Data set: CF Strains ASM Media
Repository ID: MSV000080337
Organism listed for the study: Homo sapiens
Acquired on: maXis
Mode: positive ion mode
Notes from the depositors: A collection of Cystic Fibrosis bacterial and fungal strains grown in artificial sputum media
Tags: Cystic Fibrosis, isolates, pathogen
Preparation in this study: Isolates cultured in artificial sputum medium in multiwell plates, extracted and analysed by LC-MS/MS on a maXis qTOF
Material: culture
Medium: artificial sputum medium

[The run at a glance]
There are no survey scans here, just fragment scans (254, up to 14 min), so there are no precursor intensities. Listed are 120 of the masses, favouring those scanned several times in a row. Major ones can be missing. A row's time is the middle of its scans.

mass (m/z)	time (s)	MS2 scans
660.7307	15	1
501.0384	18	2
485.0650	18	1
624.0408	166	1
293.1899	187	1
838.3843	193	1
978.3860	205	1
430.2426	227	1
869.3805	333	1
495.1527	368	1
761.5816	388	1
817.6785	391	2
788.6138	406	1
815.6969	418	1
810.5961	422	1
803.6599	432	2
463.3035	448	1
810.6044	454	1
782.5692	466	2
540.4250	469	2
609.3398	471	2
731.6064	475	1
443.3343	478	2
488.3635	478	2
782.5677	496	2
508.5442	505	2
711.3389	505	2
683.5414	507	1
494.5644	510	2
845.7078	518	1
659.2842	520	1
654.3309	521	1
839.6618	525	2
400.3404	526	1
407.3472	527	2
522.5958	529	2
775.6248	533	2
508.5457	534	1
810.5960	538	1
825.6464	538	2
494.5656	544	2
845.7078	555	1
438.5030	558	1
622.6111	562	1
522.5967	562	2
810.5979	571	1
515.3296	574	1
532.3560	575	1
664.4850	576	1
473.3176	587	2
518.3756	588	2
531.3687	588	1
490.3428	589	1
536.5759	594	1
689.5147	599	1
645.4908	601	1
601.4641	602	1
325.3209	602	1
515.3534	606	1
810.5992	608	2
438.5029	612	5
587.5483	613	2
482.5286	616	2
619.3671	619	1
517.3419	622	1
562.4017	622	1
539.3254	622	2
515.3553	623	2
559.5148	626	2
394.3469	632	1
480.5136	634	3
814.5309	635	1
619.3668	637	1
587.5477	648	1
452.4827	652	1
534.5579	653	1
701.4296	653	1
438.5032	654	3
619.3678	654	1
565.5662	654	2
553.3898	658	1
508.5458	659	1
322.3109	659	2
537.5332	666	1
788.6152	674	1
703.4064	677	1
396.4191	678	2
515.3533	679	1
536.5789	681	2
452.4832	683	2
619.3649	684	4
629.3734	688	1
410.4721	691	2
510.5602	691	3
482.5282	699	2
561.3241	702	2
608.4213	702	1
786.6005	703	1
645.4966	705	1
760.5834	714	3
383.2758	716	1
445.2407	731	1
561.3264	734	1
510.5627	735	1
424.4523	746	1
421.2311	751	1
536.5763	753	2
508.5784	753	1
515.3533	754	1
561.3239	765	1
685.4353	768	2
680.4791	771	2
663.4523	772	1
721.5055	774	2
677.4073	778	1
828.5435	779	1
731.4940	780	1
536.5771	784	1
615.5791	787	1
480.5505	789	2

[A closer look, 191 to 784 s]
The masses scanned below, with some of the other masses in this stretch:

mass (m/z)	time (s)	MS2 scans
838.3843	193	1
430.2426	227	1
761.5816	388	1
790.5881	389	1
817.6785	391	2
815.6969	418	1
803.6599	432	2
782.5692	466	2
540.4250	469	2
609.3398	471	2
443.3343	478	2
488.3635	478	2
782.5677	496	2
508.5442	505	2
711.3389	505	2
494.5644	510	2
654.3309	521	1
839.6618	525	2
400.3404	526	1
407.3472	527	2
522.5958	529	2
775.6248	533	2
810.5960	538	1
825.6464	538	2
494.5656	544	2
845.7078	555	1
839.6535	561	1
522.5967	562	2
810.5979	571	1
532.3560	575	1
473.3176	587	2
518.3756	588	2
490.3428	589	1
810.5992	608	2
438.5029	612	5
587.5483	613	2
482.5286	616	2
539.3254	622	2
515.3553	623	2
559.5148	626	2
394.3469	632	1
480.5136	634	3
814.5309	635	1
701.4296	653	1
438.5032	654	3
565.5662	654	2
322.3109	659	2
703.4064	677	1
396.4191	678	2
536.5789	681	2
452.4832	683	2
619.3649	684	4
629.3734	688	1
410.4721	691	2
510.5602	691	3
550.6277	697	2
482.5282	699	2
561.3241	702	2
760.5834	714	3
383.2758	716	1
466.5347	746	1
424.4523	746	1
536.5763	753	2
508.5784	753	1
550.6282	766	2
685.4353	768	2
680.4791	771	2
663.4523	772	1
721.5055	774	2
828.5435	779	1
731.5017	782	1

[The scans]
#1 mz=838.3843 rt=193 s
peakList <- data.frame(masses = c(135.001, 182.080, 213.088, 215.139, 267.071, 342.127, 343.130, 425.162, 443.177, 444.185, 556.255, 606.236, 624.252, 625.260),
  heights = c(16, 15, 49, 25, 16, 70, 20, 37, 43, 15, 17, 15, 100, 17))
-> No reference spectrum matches. No formula scored well.

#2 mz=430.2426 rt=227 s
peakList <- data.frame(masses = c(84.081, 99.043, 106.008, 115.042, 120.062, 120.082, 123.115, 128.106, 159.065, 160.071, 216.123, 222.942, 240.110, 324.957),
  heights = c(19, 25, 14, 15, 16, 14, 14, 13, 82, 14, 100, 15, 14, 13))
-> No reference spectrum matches. No formula scored well. Fragments with one fitting formula: 120.082 C8H10N+, 84.081 C5H10N+. Commonly read as 84.081 (lysine or pipecolate immonium), though other structures fit.

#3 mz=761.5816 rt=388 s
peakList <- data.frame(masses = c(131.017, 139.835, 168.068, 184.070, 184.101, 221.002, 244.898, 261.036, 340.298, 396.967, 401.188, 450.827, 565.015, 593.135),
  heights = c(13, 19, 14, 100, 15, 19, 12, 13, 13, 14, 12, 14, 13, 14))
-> Tentative composition C41H82N2O8P+.

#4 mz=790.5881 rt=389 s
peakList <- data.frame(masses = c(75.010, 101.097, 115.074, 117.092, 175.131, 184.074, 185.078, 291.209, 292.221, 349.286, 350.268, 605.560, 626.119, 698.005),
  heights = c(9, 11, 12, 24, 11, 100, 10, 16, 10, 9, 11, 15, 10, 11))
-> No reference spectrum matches. No formula scored well. Fragments with one fitting formula: 117.092 C6H13O2+, 101.097 C6H13O+.

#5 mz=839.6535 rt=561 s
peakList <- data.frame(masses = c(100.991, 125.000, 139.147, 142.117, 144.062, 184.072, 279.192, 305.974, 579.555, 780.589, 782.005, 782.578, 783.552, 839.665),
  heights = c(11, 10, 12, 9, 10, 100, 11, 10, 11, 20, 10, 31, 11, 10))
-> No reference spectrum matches. No formula scored well. Fragments with one fitting formula: 139.147 C10H19+.

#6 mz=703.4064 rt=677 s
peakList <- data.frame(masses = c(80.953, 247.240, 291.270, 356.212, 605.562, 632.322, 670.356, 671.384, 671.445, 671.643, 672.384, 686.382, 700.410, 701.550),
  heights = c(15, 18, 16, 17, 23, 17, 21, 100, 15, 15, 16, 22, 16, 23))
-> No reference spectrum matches. Tentative formulas, best first: C40H55N4O7+ 0.09. Precursor loses NH3 to 686.382, CH4O to 671.384.

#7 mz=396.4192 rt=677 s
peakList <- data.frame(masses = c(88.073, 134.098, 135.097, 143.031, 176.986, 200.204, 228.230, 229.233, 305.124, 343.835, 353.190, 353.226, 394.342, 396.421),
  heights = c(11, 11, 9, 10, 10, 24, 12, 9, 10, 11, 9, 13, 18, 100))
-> Tentative composition C26H54NO+. This scan alone may not settle the call. Some main peaks are unassigned, so the spectrum may be mixed.

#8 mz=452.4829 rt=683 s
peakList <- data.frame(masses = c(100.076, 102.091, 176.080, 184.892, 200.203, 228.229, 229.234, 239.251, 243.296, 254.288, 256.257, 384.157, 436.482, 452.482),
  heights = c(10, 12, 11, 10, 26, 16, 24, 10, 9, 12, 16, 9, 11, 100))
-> Tentative composition C30H62NO+.

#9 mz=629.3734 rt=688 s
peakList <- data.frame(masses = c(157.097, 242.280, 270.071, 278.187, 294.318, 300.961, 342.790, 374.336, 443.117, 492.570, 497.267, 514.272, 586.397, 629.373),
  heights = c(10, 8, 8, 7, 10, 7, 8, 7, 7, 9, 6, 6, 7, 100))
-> Tentative composition C38H55NaO4P+. This ion alone may not settle the call.

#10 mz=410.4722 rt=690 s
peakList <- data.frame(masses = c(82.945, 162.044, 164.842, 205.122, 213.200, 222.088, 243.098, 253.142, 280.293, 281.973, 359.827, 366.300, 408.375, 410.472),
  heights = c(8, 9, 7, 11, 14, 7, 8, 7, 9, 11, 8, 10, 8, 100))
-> Tentative composition C28H60N+. This scan alone may not settle the call.

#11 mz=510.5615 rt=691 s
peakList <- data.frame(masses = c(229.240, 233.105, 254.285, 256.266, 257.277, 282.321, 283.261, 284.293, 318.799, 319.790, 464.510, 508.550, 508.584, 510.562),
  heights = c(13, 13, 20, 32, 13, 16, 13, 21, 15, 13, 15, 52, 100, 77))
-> Tentative composition C34H72NO+. Some main peaks are unassigned, so the spectrum may be mixed.

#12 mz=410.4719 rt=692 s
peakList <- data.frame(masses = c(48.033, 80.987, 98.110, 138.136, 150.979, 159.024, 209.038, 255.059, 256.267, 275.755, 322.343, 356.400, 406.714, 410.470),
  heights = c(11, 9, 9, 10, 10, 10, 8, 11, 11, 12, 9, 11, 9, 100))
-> Tentative composition C28H60N+. This scan alone may not settle the call.

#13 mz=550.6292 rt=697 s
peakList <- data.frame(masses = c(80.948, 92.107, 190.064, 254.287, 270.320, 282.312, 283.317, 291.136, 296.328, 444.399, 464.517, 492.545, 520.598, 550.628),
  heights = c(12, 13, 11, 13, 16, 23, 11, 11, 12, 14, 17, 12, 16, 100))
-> Tentative composition C38H80N+. Some main peaks are unassigned, so the spectrum may be mixed.

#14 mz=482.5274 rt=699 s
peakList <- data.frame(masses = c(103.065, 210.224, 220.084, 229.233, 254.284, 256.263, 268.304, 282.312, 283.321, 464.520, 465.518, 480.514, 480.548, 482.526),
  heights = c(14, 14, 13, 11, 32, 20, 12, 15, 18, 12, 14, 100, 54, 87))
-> Tentative composition C32H68NO+. The call may need more than this one scan.

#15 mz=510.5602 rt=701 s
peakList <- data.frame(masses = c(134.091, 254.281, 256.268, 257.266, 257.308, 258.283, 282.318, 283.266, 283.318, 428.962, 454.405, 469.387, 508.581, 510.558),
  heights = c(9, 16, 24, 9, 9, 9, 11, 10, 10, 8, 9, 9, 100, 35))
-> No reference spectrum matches. No formula scored well.

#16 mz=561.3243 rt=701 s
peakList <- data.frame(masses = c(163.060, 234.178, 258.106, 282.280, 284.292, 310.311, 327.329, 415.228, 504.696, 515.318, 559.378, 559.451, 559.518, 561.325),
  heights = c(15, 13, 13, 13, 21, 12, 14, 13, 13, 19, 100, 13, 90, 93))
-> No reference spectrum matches. No formula scored well. Precursor loses CH2O2 to 515.318.

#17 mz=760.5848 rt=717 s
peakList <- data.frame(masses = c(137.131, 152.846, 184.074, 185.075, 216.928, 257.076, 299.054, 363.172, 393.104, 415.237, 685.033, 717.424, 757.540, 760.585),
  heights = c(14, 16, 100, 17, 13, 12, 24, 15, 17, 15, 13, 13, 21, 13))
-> Likely the lipid PC 34:1 (C42H82NO8P, [M+H]+).

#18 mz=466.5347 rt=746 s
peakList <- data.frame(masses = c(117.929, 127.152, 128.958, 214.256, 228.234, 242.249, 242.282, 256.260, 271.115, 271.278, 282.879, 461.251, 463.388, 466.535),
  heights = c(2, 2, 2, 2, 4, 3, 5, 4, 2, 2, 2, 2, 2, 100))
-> Tentative composition C32H68N+.

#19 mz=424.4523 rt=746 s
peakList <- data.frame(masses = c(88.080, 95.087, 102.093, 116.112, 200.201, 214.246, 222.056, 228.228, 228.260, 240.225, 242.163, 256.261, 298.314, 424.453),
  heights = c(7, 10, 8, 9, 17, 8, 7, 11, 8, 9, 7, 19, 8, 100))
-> Tentative composition C28H58NO+.

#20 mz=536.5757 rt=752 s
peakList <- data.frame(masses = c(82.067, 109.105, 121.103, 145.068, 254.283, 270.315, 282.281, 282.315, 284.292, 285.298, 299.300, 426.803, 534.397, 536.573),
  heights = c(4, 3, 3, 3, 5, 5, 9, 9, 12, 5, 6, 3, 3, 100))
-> Tentative composition C36H74NO+.

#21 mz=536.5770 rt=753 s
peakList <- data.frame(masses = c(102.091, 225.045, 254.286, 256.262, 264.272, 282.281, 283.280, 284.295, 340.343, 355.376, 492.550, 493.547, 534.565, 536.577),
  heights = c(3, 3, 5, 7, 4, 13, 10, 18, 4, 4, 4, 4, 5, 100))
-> Tentative composition C36H74NO+.

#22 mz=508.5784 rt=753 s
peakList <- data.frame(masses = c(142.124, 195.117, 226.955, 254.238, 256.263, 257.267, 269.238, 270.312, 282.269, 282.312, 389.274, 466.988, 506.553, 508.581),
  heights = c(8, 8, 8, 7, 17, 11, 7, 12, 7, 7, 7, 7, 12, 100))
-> Tentative composition C35H74N+. This scan alone may not settle the call.

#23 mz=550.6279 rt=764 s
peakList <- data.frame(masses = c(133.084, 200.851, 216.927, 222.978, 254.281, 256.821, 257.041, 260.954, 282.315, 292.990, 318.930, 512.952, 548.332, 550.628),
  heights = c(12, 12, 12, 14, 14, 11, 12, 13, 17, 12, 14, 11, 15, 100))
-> Tentative composition C38H80N+. Some main peaks are unassigned, so the spectrum may be mixed.

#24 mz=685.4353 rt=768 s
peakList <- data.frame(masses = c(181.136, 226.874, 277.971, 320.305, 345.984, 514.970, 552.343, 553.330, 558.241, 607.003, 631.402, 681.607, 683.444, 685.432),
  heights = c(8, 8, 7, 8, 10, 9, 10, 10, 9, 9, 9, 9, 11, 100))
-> Ion formula C42H63NaO4P+; adduct and structure open. This ion alone may not settle the call.

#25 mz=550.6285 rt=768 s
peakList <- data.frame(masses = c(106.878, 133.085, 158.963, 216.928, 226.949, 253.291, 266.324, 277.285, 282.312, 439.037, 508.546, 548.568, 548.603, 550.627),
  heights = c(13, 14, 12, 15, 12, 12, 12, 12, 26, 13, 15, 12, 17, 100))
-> Tentative composition C38H80N+. Some main peaks are unassigned, so the spectrum may be mixed.

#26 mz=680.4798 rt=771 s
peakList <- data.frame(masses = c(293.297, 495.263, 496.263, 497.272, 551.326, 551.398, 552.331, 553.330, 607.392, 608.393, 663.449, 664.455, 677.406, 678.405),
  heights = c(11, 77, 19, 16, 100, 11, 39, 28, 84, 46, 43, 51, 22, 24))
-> Tentative composition C42H67NO4P+. Estimated probability 0.58.
Peak assignments: 663.449 C42H64O4P+ (NH3 lost); 607.392 C38H56O4P+ (C4H11N lost); 551.326 C34H48O4P+ (C8H19N lost); 495.263 C30H40O4P+ (C12H27N lost)

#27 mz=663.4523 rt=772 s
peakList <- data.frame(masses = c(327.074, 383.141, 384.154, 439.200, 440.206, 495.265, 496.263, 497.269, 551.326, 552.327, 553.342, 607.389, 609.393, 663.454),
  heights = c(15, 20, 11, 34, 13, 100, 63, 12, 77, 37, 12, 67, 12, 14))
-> [M+H]+ of C42H63O4P, probably Tris(2,4-di-tert-butylphenyl)phosphate, CC(C)(C)c1ccc(OP(=O)(Oc2ccc(C(C)(C)C)cc2C(C)(C)C)Oc2ccc(C(C)(C)C)cc2C(C)(C)C)c(C(C)(C)C)c1. Estimated probability 0.80. Likely class: Organic phosphoric acids and derivatives.
Peak assignments: 663.454 C42H64O4P+ precursor; 607.389 C38H56O4P+ (C4H8 lost); 553.342 C34H50O4P+ (C8H14 lost); 551.326 C34H48O4P+ (C8H16 lost); 495.265 C30H40O4P+ (C12H24 lost); 439.200 C26H32O4P+; 383.141 C22H24O4P+
Chance of each structure for C42H63O4P [M+H]+: Tris(2,4-di-tert-butylphenyl)phosphate, CC(C)(C)c1ccc(OP(=O)(Oc2ccc(C(C)(C)C)cc2C(C)(C)C)Oc2ccc(C(C)(C)C)cc2C(C)(C)C)c(C(C)(C)C)c1 (0.80); none of these (0.20)

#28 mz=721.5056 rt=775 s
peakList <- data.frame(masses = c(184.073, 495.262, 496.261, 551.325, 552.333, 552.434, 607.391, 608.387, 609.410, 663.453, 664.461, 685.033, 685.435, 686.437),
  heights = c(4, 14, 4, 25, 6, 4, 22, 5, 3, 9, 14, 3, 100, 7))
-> Tentative composition C44H70N2O4P+. This ion alone may not settle the call. Some main peaks are unassigned, so the spectrum may be mixed.

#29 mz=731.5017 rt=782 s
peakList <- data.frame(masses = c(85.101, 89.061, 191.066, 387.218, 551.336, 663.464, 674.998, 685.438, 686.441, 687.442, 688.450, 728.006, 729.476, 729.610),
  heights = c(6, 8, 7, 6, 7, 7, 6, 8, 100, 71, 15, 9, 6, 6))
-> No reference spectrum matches. No formula scored well. Precursor loses C2H7N to 686.441. Fragments with one fitting formula: 89.061 C4H9O2+, 85.101 C6H13+.

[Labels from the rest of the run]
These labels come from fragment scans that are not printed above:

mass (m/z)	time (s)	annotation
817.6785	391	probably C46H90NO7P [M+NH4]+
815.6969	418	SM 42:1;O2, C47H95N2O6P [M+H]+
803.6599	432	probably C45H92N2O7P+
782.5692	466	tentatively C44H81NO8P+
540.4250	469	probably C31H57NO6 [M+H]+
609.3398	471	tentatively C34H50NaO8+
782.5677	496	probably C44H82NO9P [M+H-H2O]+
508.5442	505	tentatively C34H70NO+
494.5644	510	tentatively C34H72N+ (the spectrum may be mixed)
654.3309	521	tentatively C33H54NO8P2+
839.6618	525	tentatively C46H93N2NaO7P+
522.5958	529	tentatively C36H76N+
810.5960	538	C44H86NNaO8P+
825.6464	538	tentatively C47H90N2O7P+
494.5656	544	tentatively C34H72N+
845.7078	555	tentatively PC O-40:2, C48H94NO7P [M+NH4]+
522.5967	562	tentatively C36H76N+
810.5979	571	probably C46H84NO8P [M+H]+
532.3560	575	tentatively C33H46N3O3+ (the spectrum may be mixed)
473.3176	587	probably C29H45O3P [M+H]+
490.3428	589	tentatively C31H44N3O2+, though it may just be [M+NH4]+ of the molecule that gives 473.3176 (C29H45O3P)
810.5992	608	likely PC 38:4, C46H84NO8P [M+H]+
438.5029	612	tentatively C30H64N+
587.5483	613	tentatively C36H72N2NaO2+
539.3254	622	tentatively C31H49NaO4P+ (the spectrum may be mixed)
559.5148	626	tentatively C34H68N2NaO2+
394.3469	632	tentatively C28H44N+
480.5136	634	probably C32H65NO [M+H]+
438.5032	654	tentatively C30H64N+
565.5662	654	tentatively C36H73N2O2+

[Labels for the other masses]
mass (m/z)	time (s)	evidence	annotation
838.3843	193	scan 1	unlabelled
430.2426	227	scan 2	unlabelled
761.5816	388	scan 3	tentatively C41H82N2O8P+
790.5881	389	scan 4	unlabelled
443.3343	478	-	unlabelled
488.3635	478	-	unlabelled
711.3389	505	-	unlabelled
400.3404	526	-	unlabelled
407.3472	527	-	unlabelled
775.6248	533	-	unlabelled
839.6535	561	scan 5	unlabelled
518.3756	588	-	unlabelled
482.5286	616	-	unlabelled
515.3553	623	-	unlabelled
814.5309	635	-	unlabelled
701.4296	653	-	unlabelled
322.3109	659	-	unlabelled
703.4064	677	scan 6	unlabelled
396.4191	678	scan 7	tentatively C26H54NO+ (the spectrum may be mixed)
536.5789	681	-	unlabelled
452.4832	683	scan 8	tentatively C30H62NO+
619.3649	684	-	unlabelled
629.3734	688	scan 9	tentatively C38H55NaO4P+
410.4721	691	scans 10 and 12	tentatively C28H60N+
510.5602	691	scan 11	tentatively C34H72NO+ (the spectrum may be mixed)
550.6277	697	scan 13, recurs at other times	tentatively C38H80N+ (the spectrum may be mixed) (perhaps background, or a peak's tail)
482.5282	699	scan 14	tentatively C32H68NO+
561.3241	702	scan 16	unlabelled
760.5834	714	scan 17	likely PC 34:1, C42H82NO8P [M+H]+
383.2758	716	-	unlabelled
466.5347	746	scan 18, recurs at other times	tentatively C32H68N+ (perhaps background, or a peak's tail)
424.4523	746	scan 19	tentatively C28H58NO+
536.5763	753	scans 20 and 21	tentatively C36H74NO+
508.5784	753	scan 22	tentatively C35H74N+
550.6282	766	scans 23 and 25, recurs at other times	tentatively C38H80N+ (the spectrum may be mixed) (perhaps background, or a peak's tail)
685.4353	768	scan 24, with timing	probably [M+Na]+ of the molecule that gives 663.4523 (likely Tris(2,4-di-tert-butylphenyl)phosphate), usually a lab contaminant
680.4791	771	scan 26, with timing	probably [M+NH4]+ of the molecule that gives 663.4523 (likely Tris(2,4-di-tert-butylphenyl)phosphate), usually a lab contaminant
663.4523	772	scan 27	likely Tris(2,4-di-tert-butylphenyl)phosphate, C42H63O4P [M+H]+, usually a lab contaminant
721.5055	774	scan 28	tentatively C44H70N2O4P+ (the spectrum may be mixed)
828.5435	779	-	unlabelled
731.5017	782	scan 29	unlabelled

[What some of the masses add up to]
- At 772 s, 3 masses probably come from one molecule, likely Tris(2,4-di-tert-butylphenyl)phosphate (C42H63O4P), usually a lab contaminant: 663.4523 [M+H]+, 685.4353 [M+Na]+ and 680.4791 [M+NH4]+.